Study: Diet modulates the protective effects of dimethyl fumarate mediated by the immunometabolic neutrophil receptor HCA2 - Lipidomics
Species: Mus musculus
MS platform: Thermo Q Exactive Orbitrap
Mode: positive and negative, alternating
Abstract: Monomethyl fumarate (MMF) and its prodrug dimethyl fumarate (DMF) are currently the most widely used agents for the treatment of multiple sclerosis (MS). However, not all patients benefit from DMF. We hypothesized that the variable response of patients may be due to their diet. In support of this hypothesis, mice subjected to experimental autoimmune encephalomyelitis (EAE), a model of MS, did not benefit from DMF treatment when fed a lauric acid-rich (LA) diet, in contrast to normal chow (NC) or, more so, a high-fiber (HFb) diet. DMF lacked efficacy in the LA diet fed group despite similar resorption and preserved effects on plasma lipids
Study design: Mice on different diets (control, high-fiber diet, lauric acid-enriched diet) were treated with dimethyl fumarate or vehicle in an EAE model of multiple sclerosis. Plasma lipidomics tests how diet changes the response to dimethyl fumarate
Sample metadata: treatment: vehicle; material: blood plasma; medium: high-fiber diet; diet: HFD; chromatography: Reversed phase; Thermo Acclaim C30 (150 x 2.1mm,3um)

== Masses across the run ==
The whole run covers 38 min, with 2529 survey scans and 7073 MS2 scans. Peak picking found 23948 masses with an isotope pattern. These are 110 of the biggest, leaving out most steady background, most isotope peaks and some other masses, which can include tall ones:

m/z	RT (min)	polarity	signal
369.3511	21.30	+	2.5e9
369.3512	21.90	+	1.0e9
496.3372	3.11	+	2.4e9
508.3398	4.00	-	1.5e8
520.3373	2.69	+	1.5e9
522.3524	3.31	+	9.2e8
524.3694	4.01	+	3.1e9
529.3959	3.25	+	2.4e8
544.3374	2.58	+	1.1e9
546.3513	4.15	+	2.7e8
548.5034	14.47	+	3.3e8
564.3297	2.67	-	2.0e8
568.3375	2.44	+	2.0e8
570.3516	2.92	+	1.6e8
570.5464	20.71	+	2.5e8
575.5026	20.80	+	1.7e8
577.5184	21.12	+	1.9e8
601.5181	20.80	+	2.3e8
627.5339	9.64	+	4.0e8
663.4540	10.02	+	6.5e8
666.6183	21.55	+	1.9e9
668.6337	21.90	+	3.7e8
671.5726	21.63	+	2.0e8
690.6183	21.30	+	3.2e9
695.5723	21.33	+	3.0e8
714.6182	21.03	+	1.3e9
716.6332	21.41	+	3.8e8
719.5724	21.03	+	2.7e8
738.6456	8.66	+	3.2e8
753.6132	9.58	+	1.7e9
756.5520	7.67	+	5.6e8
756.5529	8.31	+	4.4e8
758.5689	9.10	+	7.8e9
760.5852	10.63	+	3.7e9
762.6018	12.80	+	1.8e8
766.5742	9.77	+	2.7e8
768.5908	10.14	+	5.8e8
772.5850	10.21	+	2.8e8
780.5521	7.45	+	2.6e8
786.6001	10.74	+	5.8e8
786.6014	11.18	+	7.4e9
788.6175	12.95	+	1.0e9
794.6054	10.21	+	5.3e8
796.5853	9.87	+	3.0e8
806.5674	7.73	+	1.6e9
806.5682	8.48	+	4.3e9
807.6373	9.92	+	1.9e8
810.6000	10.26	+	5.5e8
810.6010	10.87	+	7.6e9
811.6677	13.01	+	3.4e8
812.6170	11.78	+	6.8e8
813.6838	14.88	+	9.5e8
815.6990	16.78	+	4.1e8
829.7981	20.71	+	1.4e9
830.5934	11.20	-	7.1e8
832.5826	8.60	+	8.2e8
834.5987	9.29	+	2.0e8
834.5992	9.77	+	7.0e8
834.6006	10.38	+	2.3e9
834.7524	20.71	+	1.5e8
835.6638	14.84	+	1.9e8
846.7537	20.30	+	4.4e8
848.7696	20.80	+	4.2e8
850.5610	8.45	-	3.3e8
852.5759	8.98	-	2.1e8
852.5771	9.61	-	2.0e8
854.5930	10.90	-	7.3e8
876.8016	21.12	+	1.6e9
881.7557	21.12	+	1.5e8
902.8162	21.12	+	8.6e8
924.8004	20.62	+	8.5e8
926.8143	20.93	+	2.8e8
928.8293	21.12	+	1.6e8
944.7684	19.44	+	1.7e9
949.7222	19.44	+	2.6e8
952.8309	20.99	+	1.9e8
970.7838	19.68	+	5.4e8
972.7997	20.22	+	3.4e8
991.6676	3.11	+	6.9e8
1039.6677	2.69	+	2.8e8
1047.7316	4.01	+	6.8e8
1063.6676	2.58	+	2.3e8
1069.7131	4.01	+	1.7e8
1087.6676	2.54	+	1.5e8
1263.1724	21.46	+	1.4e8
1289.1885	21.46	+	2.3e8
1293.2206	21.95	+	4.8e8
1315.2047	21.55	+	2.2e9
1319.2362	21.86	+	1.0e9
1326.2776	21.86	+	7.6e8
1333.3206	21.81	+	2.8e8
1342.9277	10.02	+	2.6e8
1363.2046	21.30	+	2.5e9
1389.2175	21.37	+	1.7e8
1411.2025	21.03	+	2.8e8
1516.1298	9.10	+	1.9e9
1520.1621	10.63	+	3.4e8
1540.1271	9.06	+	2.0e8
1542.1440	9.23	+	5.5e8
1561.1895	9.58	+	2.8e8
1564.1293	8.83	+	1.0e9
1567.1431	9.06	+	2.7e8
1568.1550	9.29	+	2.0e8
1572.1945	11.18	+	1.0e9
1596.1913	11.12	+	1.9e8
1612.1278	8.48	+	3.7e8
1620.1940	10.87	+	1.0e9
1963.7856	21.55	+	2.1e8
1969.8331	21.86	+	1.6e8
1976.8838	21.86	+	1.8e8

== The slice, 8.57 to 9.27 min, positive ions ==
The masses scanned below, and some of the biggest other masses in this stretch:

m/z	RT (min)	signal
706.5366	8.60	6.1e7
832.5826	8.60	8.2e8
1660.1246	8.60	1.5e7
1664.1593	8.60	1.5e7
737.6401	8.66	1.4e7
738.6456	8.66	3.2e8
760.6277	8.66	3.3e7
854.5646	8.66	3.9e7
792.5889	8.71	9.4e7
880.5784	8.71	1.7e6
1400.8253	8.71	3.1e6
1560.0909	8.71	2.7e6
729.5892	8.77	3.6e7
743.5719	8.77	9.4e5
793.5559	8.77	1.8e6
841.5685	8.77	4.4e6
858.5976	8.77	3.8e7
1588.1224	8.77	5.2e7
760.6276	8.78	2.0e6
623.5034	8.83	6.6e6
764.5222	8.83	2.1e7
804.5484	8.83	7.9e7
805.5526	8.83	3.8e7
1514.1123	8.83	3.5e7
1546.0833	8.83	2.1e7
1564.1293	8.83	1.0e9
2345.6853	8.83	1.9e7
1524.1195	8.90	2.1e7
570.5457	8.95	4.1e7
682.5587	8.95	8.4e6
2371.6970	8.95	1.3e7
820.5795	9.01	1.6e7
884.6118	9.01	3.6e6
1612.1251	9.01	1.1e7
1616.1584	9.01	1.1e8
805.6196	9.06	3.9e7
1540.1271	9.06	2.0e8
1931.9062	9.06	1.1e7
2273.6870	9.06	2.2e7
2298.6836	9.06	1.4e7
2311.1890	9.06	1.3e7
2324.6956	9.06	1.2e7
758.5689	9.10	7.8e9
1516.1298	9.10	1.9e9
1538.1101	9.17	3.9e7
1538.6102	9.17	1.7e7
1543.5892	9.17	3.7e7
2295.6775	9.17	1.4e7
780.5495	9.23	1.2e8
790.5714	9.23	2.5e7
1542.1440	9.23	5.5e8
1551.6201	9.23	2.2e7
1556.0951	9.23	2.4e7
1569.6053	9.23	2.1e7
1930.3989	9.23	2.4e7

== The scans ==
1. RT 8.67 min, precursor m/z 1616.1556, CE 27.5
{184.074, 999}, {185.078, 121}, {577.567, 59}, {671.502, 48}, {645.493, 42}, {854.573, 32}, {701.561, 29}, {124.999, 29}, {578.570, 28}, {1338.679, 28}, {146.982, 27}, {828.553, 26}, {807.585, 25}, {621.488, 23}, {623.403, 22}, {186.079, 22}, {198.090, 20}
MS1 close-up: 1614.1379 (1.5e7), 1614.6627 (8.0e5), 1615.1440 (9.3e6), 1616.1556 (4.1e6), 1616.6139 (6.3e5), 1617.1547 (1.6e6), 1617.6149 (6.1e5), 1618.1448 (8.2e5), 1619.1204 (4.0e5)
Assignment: A weak lead: PC 38:5, C46H82NO8P, [2M+H]+. Another ion of the same compound would help confirm this. Confidence 0.65.
Assigned peaks: 184.074: C5H15NO4P+

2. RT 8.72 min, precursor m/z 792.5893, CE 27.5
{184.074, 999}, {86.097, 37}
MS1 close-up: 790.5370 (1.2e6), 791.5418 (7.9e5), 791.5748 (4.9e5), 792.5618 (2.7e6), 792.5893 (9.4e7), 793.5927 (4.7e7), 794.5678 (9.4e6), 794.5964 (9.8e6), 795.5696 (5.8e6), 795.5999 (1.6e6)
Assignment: Probably PC O-38:6, C46H82NO7P, as [M+H]+. Confidence 0.87.
Assigned peaks: 184.074: C5H15NO4P+

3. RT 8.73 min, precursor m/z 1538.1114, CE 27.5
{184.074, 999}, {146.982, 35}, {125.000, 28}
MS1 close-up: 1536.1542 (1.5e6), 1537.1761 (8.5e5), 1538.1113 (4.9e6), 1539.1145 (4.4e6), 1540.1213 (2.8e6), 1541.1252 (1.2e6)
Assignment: Lipid PC 34:2 (C42H80NO8P, [2M+Na]+); chains and positions are not fixed. Another ion of the same compound would help confirm this. Confidence 0.92.

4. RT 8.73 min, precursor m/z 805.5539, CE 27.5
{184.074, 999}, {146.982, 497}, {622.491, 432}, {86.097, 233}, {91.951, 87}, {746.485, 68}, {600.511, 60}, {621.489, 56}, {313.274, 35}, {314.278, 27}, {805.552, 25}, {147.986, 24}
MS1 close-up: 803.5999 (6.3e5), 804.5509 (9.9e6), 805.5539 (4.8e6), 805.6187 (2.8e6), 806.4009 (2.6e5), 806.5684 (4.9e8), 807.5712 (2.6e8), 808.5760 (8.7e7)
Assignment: Probably PC 38:7, C46H78NO8P, as [M+H]+. The selected precursor is its M+1 isotope peak. Confidence 0.78.

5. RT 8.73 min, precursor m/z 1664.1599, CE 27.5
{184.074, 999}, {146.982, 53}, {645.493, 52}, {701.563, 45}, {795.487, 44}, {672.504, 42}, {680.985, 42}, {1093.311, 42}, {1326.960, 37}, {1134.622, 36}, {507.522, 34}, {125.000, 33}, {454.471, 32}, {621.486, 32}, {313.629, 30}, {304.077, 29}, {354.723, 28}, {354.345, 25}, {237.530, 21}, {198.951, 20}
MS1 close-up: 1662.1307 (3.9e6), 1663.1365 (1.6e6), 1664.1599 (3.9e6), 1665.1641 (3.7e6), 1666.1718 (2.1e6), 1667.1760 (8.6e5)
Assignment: Lipid PC 40:7 (C48H82NO8P, [2M+H]+); chains and positions are not fixed. Another ion of the same compound would help confirm this. Confidence 0.93.
Assigned peaks: 184.074: C5H15NO4P+

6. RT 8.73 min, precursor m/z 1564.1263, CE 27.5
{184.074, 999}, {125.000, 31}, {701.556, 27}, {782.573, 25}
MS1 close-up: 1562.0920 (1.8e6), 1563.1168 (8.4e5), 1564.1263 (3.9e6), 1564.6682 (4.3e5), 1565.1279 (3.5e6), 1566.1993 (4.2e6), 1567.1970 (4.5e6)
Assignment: Probably PC 36:4, C44H80NO8P, as [2M+H]+. Another ion of the same compound would help confirm this. Confidence 0.87.
Assigned peaks: 184.074: C5H15NO4P+

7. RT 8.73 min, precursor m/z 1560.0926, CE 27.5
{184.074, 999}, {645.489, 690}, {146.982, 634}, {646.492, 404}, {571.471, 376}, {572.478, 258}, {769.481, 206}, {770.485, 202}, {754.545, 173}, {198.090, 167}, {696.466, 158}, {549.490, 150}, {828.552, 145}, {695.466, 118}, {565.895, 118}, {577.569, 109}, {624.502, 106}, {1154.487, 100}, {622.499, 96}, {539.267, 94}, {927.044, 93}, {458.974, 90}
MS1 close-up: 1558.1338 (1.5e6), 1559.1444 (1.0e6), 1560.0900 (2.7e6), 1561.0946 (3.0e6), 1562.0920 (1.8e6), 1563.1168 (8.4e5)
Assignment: Ion formula probably C88H157N2O16P2+. Another ion of the same compound would help confirm this. Much of the strong signal is not assigned to this ion.

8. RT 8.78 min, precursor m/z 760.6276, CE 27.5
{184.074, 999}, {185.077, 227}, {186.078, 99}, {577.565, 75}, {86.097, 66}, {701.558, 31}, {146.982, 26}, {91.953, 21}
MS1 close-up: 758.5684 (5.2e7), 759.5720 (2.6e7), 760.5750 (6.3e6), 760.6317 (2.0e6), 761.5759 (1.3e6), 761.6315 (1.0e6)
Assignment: Probably PC O-35:1, C43H86NO7P, as [M+H]+. This scan alone may not settle the call. Confidence 0.79. The spectrum may be mixed.
Assigned peaks: 184.074: C5H15NO4P+; 86.097: C5H12N+

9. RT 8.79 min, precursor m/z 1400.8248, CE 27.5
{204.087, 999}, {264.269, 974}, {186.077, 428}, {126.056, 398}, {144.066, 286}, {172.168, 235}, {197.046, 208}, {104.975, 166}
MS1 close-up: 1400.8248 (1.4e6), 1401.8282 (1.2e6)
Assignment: [M+H]+ of C67H121N3O27; a weak lead is CCCCCCCCCCCCCC=CC(O)C(COC1OC(CO)C(OC2OC(CO)C(OC3OC(CO)C(O)C(O)C3NC(C)=O)C(OC3(C(=O)O)CC(O)C(NC(=O)CO)C(C(O)C(O)CO)O3)C2O)C(O)C1O)NC(=O)CCCCCCCCCCCCCCCCC or something close to it. Confidence 0.52. Class: Sphingolipids.
Possible structures for C67H121N3O27 [M+H]+ (probability): CCCCCCCCCCCCCC=CC(O)C(COC1OC(CO)C(OC2OC(CO)C(OC3OC(CO)C(O)C(O)C3NC(C)=O)C(OC3(C(=O)O)CC(O)C(NC(=O)CO)C(C(O)C(O)CO)O3)C2O)C(O)C1O)NC(=O)CCCCCCCCCCCCCCCCC: 35%; GM2 t18:0/18:1, CCCCCCCCCCCC=CCCCCC(=O)NC(COC1OC(CO)C(OC2OC(CO)C(OC3OC(CO)C(O)C(O)C3NC(C)=O)C(OC3(C(=O)O)CC(O)C(NC(C)=O)C(C(O)C(O)CO)O3)C2O)C(O)C1O)C(O)C(O)CCCCCCCCCCCCCC: 21%; something else: 44%
Assigned peaks: 264.269: C18H34N+; 204.087: C8H14NO5+; 197.046: C9H9O5+; 186.077: C8H12NO4+; 144.066: C6H10NO3+; 126.056: C6H8NO2+

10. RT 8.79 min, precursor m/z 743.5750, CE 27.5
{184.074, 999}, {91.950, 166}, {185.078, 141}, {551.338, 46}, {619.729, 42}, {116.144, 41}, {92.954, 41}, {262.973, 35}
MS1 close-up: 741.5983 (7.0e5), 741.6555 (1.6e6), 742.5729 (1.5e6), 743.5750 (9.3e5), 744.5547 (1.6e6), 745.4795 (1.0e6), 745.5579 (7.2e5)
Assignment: Probably PC O-34:3, C42H80NO7P, as [M+H]+. The selected precursor is its M+1 isotope peak. Confidence 0.87.

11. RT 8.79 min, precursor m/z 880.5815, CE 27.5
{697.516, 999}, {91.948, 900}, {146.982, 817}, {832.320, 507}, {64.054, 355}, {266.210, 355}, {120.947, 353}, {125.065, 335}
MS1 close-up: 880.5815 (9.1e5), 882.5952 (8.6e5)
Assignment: The ion is C50H84NNaO8P+. Another ion of the same compound would help confirm this.

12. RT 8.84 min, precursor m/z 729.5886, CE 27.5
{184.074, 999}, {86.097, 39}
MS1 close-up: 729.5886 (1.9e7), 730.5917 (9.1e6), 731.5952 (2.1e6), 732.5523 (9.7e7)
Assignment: Lipid SM 36:2;O2 (C41H81N2O6P, [M+H]+); chains and positions are not fixed. Confidence 0.97.
Assigned peaks: 184.074: C5H15NO4P+

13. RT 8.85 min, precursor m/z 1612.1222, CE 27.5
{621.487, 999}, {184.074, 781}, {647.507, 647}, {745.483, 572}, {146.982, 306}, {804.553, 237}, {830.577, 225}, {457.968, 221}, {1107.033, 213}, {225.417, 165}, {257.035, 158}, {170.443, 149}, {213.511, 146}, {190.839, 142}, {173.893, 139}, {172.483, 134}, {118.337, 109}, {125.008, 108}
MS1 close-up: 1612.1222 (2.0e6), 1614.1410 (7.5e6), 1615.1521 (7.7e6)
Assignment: Ion formula probably C92H161N2O16P2+. Another ion of the same compound would help confirm this. Much of the strong signal is not assigned to this ion.

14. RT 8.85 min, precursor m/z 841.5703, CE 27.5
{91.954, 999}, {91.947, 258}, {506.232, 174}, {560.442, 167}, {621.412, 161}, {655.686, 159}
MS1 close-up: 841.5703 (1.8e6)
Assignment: Ion formula probably C50H82O8P+. Another ion of the same compound would help confirm this. Much of the strong signal is not assigned to this ion.

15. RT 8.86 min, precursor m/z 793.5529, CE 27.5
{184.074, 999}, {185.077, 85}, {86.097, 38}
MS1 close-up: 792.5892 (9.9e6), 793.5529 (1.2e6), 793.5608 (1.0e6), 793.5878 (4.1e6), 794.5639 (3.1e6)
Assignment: Ion formula probably C45H79NO8P+. The spectrum may be mixed.

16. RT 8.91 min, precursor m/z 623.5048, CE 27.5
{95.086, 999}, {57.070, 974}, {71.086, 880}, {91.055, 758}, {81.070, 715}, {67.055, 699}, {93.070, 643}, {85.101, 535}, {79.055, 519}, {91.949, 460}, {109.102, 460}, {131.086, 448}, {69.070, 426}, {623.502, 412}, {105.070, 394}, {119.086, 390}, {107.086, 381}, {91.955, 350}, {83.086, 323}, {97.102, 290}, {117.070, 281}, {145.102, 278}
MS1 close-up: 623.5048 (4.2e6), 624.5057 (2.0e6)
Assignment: Ion formula probably C41H67O4+.
Assigned peaks: 623.502: C41H67O4+ precursor; 145.102: C11H13+; 131.086: C10H11+; 119.086: C9H11+; 117.070: C9H9+; 109.102: C8H13+; 107.086: C8H11+; 105.070: C8H9+; 97.102: C7H13+; 95.086: C7H11+; 93.070: C7H9+; 91.055: C7H7+; 85.101: C6H13+; 83.086: C6H11+; 81.070: C6H9+; 79.055: C6H7+; 71.086: C5H11+; 69.070: C5H9+; 67.055: C5H7+; 57.070: C4H9+

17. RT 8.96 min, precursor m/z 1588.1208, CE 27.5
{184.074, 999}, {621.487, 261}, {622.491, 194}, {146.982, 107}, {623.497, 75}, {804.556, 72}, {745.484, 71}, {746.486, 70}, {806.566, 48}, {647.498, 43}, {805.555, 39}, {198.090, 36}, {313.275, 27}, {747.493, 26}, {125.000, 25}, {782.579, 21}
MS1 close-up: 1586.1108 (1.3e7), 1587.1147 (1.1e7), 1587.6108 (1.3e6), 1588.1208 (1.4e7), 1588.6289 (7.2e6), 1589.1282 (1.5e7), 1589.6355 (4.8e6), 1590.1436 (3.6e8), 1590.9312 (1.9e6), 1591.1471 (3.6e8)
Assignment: Ion formula probably C90H161N2O16P2+. Another ion of the same compound would help confirm this. Confidence 0.51.
Assigned peaks: 184.074: C5H15NO4P+

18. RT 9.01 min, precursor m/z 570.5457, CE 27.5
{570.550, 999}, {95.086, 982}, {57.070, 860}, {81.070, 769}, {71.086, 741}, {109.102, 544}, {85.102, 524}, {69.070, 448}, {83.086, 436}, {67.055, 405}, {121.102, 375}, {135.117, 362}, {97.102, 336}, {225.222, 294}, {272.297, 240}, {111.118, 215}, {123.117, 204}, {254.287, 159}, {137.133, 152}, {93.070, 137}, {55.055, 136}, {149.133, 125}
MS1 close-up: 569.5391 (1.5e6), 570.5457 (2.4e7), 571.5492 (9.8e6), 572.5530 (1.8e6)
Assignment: Formula candidates: C35H72NO4+, score 0.87. Assuming C35H72NO4+: fragment formulas: 272.297 C17H38NO+, 254.287 C17H36N+, 225.222 C15H29O+, 149.133 C11H17+, 137.133 C10H17+, 135.117 C10H15+, 123.117 C9H15+, 121.102 C9H13+, 111.118 C8H15+, 109.102 C8H13+, 97.102 C7H13+, 95.086 C7H11+, 93.070 C7H9+, 85.102 C6H13+, 83.086 C6H11+, 81.070 C6H9+, 71.086 C5H11+, 69.070 C5H9+, 67.055 C5H7+, 57.070 C4H9+, 55.055 C4H7+. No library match.

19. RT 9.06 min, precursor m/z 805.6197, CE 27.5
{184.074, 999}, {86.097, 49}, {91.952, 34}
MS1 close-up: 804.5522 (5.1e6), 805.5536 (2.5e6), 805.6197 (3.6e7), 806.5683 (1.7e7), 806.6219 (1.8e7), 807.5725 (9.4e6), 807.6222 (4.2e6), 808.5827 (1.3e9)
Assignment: Ion formula probably C45H87N2NaO6P+. The call may need more than this one scan. Confidence 0.76.
Assigned peaks: 86.097: C5H12N+

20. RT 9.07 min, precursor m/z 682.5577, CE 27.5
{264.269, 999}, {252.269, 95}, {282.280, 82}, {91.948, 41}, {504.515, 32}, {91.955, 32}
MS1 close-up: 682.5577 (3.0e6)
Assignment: Probably HexCer 34:1;O2, C40H77NO8, as [M+H-H2O]+. Confidence 0.81.
Assigned peaks: 282.280: C18H36NO+; 264.269: C18H34N+; 252.269: C17H34N+

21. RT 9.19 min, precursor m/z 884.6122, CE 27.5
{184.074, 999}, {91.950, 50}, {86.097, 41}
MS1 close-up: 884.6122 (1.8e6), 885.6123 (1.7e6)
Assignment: Level 3: PC 44:9 | C52H86NO8P | [M+H]+. Sum composition; the individual chains are not resolved.
Assigned peaks: 184.074: C5H15NO4P+; 86.097: C5H12N+

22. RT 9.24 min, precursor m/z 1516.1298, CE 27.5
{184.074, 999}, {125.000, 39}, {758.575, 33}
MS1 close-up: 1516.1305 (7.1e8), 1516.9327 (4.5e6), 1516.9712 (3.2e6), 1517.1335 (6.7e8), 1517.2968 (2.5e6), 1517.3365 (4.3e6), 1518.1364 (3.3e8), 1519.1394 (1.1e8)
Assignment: This mass peaks at the same time as that of scan 3, and the two masses fit one molecule, C42H80NO8P, as [2M+Na]+ there and [2M+H]+ here. Lipid PC 34:2 (C42H80NO8P, [2M+H]+); chains and positions are not fixed. Another ion of the same compound would help confirm this. Confidence 0.92.
Assigned peaks: 184.074: C5H15NO4P+

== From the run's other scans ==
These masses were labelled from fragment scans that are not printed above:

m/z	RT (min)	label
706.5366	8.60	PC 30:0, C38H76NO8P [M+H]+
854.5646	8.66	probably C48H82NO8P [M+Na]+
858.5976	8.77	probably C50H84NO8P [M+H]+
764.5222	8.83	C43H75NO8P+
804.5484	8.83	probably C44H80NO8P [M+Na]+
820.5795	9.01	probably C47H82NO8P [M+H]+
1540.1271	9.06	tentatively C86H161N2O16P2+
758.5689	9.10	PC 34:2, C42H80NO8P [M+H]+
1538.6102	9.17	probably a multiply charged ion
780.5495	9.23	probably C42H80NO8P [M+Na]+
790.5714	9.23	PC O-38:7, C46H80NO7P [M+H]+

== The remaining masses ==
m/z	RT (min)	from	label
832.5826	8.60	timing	probably [M+H]+ of the molecule that gives 1664.1593 (likely PC 40:7)
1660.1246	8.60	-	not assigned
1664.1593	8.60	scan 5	likely PC 40:7, C48H82NO8P [2M+H]+
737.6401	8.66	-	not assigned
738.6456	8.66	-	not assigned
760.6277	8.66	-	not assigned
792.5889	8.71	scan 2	likely PC O-38:6, C46H82NO7P [M+H]+
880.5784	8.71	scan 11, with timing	probably [M+Na]+ of the molecule that gives 858.5976 (C50H84NO8P)
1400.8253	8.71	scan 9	tentatively CCCCCCCCCCCCCC=CC(O)C(COC1OC(CO)C(OC2OC(CO)C(OC3OC(CO)C(O)C(O)C3NC(C)=O)C(OC3(C(=O)O)CC(O)C(NC(=O)CO)C(C(O)C(O)CO)O3)C2O)C(O)C1O)NC(=O)CCCCCCCCCCCCCCCCC or an isomer, C67H121N3O27 [M+H]+
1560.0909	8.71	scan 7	tentatively C88H157N2O16P2+ (the spectrum may be mixed)
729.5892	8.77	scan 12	SM 36:2;O2, C41H81N2O6P [M+H]+
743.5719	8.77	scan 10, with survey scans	probably an isotope peak of 742.5704
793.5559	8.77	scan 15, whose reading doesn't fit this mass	not assigned
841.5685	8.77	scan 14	tentatively C50H82O8P+ (the spectrum may be mixed)
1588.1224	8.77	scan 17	tentatively C90H161N2O16P2+
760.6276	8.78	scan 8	likely PC O-35:1, C43H86NO7P [M+H]+ (the spectrum may be mixed)
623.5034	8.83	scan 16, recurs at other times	tentatively C41H67O4+ (perhaps background, or a peak's tail)
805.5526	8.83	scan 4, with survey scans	probably an isotope peak of 804.5484
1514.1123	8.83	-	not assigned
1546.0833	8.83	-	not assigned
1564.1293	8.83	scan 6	likely PC 36:4, C44H80NO8P [2M+H]+
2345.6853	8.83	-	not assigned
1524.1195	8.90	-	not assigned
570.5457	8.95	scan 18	not assigned
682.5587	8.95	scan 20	likely HexCer 34:1;O2, C40H77NO8 [M+H-H2O]+
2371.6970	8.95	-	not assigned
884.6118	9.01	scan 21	PC 44:9, C52H86NO8P [M+H]+
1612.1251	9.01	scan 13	tentatively C92H161N2O16P2+ (the spectrum may be mixed)
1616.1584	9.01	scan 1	tentatively PC 38:5, C46H82NO8P [2M+H]+
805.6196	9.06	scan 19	tentatively C45H87N2NaO6P+
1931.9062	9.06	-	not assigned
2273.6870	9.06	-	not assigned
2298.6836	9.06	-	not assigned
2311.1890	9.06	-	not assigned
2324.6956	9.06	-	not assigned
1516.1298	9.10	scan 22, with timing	probably [2M+H]+ of the molecule that gives 758.5689 (PC 34:2)
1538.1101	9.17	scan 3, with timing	probably [2M+Na]+ of the molecule that gives 758.5689 (PC 34:2)
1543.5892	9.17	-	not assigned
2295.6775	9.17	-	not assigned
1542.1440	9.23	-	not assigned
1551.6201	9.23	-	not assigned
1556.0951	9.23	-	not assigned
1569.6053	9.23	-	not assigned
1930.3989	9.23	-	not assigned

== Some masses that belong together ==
- At 8.60 min, 2 masses probably come from one molecule, likely PC 40:7 (C48H82NO8P): 1664.1593 [2M+H]+ and 832.5826 [M+H]+.
- At 8.77 min, 2 masses probably come from one molecule, C50H84NO8P: 858.5976 [M+H]+ and 880.5784 [M+Na]+.
- At 9.10 min, 3 masses probably come from one molecule, PC 34:2 (C42H80NO8P): 758.5689 [M+H]+, 1516.1298 [2M+H]+ and 1538.1101 [2M+Na]+.